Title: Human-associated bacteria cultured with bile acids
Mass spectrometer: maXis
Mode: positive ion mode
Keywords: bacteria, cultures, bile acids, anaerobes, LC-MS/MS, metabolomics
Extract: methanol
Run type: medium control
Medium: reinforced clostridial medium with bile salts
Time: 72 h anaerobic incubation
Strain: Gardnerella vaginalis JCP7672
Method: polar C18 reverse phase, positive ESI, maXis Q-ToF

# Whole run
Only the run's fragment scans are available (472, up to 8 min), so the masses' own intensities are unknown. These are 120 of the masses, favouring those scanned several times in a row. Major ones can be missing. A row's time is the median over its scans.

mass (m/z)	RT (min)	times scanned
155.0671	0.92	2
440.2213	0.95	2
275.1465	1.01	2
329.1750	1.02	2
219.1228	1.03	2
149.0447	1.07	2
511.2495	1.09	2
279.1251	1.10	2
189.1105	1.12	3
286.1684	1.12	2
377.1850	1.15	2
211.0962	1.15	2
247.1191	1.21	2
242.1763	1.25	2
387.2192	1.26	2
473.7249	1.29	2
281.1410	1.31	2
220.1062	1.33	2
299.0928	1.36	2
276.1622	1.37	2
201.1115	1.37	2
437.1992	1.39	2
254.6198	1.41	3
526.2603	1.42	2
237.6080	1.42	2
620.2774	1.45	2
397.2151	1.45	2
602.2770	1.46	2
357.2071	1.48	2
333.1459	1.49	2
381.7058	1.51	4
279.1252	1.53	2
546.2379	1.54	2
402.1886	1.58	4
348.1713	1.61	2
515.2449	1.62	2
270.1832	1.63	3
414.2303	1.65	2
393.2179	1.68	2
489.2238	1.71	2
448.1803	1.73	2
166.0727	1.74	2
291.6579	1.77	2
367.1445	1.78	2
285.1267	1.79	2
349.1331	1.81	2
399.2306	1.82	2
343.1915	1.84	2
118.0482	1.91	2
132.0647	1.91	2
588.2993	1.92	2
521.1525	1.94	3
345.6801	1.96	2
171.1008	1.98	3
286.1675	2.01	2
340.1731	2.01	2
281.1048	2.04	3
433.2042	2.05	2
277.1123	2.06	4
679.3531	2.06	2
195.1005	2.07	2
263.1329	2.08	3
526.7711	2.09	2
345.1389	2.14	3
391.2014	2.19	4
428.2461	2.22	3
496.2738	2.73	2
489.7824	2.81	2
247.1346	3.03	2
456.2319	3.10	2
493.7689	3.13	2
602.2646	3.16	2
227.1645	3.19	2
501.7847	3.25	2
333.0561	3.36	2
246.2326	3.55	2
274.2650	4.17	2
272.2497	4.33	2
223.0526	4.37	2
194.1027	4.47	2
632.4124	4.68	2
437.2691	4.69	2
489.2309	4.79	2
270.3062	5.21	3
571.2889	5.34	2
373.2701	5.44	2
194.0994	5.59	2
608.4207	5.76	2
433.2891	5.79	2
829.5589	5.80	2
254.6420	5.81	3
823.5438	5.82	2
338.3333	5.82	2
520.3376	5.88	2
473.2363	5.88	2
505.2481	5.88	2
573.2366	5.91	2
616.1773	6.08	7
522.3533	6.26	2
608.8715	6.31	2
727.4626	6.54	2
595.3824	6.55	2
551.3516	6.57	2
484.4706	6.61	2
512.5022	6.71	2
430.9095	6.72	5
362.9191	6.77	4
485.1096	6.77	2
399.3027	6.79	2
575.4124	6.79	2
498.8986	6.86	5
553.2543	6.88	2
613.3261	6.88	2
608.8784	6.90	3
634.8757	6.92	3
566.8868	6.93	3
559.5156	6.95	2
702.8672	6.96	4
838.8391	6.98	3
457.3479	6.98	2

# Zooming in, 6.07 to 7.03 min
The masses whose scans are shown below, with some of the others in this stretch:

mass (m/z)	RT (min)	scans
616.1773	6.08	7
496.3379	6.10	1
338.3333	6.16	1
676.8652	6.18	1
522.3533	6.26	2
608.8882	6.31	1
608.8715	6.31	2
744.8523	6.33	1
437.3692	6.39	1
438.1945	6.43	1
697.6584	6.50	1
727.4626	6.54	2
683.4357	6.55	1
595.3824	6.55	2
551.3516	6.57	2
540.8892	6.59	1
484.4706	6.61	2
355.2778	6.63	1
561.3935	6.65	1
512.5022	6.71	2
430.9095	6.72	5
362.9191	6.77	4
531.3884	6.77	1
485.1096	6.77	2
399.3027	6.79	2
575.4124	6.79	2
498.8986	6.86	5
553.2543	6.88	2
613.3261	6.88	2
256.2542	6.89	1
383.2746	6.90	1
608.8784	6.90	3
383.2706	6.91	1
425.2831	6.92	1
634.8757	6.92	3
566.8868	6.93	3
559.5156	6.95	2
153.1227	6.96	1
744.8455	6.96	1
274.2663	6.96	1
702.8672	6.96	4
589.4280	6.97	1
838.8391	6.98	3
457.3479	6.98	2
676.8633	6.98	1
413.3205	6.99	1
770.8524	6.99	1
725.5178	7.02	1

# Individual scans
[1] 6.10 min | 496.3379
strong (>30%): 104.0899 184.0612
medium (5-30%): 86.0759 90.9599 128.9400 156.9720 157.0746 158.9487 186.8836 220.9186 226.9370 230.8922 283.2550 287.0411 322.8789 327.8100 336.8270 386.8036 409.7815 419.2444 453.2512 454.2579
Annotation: Ion formula probably C24H51NO7P+. A better scan would help confirm this.

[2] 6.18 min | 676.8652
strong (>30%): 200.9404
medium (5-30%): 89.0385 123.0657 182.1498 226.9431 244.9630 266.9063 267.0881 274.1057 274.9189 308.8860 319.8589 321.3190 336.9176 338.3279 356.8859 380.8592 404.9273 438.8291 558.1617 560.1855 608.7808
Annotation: Likely inorganic or metal-containing ion. Estimated probability 0.65.

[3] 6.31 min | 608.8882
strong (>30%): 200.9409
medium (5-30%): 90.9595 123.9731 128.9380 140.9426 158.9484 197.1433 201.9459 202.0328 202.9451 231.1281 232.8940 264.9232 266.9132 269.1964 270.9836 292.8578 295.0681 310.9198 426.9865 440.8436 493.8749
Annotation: Likely inorganic or metal-containing ion. Estimated probability 0.65.

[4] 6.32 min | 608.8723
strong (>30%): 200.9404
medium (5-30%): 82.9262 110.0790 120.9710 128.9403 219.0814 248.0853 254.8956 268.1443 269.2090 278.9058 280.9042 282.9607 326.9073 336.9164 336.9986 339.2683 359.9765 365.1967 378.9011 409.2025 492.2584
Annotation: Likely inorganic or metal-containing ion. A better scan would help confirm this. Estimated probability 0.63.

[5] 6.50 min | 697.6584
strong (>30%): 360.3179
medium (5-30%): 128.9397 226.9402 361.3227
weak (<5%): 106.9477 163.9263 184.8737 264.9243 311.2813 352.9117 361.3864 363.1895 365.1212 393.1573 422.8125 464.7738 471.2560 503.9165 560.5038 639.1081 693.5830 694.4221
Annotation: Composition C44H86N2NaO2+; not identified further. A better scan would help confirm this. Much of the strong signal is not assigned to this ion.

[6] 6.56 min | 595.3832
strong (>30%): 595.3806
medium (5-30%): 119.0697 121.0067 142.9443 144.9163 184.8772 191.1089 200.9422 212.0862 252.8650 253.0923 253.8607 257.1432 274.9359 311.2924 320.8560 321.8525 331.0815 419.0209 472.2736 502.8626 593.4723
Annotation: By mass alone: 119.0697 C5H11O3+.

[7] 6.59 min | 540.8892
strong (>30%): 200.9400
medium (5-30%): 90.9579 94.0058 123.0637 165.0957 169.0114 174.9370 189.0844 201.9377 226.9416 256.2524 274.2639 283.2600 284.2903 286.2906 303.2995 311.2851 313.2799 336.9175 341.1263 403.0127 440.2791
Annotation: Likely inorganic or metal-containing ion. A better scan would help confirm this. Estimated probability 0.78.

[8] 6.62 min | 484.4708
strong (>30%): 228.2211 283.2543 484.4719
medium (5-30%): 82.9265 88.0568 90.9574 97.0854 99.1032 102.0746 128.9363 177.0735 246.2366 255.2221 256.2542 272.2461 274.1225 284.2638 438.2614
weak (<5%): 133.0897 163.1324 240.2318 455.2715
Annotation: Ion formula probably C30H62NO3+. A better scan would help confirm this. Much of the strong signal is not assigned to this ion.

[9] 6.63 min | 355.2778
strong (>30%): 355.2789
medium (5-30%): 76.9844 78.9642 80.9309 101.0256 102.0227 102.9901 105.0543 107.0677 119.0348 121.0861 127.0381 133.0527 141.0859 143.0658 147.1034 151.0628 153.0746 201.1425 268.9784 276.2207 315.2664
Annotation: By mass alone: 121.0861 C5H13O3+, 105.0543 C4H9O3+.

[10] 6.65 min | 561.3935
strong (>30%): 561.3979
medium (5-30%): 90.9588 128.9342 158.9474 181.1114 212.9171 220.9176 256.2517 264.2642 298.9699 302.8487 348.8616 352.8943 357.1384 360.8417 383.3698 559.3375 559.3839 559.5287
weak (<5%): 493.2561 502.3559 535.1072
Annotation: Ion formula probably C28H58NaO9+. A better scan would help confirm this.

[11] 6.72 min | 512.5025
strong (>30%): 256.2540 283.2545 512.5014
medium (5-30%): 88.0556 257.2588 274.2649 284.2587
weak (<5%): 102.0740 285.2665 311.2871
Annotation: Composition C32H66NO3+; not identified further. A better scan would help confirm this. Much of the strong signal is not assigned to this ion.

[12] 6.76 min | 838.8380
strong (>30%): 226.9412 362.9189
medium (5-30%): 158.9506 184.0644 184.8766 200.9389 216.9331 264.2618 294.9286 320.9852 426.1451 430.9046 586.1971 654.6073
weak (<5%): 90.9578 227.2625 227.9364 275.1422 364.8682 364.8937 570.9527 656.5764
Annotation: Likely salt cluster ion. A better scan would help confirm this. Estimated probability 0.88.

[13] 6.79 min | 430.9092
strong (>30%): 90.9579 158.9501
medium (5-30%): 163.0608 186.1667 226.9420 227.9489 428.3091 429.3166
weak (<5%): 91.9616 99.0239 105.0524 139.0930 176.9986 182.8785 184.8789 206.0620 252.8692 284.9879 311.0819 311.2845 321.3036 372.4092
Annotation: Likely inorganic or metal-containing ion. Estimated probability 0.80.

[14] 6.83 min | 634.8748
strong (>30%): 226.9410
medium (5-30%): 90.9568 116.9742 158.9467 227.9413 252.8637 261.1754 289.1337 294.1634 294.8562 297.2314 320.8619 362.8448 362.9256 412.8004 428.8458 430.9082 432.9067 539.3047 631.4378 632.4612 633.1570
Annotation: Likely salt cluster ion. Estimated probability 0.65.

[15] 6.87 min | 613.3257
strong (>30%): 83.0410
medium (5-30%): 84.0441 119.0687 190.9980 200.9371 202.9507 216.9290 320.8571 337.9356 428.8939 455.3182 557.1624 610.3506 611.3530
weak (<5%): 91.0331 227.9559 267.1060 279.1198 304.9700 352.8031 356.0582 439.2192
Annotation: Ion formula probably C34H37N12+. A better scan would help confirm this. Much of the strong signal is not assigned to this ion.

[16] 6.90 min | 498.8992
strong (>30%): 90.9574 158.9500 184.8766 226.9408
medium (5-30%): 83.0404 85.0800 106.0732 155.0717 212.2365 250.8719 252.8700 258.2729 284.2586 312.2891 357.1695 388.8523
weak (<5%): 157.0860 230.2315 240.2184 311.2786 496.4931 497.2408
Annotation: Likely salt cluster ion. Estimated probability 0.80.

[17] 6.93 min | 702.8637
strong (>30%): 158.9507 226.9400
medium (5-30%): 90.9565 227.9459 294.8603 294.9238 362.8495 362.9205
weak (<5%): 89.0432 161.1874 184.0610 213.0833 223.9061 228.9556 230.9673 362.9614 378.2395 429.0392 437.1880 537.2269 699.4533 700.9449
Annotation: Likely salt cluster ion. A better scan would help confirm this. Estimated probability 0.85.

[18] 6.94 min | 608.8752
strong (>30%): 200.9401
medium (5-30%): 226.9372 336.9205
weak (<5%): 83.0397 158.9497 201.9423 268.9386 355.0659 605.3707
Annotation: Likely inorganic or metal-containing ion. Estimated probability 0.80.

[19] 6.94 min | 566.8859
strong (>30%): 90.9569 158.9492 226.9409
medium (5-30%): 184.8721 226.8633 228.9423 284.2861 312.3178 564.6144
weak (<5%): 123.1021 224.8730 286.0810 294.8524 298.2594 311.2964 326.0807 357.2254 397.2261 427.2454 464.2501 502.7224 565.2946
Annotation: Likely salt cluster ion. Estimated probability 0.80.

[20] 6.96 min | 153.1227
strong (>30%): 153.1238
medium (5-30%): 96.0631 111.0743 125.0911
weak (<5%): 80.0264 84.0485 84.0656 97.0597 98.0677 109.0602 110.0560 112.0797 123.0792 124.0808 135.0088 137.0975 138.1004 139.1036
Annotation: Mass differences fit C2H4 to 125.0911, C4H8 to 97.0597.

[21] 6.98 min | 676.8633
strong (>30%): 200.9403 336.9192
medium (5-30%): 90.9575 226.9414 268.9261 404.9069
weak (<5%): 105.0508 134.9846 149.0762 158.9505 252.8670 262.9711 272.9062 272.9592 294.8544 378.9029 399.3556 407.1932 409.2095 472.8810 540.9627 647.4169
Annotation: Likely inorganic or metal-containing ion. Estimated probability 0.65.

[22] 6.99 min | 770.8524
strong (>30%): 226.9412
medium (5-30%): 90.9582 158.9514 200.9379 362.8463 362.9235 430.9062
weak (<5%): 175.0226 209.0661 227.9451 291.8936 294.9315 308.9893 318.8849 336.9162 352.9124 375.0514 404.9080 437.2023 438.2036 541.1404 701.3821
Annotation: Likely salt cluster ion. A better scan would help confirm this. Estimated probability 0.88.

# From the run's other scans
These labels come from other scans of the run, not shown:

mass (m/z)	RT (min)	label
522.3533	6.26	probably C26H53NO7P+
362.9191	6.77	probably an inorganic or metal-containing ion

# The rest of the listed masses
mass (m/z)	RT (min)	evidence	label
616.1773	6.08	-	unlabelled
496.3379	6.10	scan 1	tentatively C24H51NO7P+
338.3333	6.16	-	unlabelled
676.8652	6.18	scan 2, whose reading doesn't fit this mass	unlabelled
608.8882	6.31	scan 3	probably an inorganic or metal-containing ion
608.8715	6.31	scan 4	probably an inorganic or metal-containing ion
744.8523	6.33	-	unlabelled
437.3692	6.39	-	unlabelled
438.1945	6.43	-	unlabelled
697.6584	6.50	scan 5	probably C44H86N2NaO2+ (the spectrum may be mixed)
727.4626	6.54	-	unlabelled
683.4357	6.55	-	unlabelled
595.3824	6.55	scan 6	unlabelled
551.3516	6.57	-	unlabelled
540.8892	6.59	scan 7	probably an inorganic or metal-containing ion
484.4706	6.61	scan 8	tentatively C30H62NO3+ (the spectrum may be mixed)
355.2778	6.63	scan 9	unlabelled
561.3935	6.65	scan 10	tentatively C28H58NaO9+
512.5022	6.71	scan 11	probably C32H66NO3+ (the spectrum may be mixed)
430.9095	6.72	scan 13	probably an inorganic or metal-containing ion
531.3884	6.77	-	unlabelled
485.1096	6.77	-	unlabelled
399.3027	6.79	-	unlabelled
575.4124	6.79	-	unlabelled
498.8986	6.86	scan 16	probably a salt cluster ion
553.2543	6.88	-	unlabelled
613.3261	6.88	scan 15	tentatively C34H37N12+ (the spectrum may be mixed)
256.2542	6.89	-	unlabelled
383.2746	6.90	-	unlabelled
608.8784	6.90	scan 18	probably an inorganic or metal-containing ion
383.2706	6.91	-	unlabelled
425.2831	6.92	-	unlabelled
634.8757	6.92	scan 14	probably a salt cluster ion
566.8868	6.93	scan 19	probably a salt cluster ion
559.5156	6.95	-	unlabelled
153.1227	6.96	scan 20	unlabelled
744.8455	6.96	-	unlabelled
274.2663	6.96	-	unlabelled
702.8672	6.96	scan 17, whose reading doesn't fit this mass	unlabelled
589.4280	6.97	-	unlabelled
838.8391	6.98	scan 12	probably a salt cluster ion
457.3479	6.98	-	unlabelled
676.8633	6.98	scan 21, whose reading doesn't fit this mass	unlabelled
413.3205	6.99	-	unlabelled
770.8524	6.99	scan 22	probably a salt cluster ion
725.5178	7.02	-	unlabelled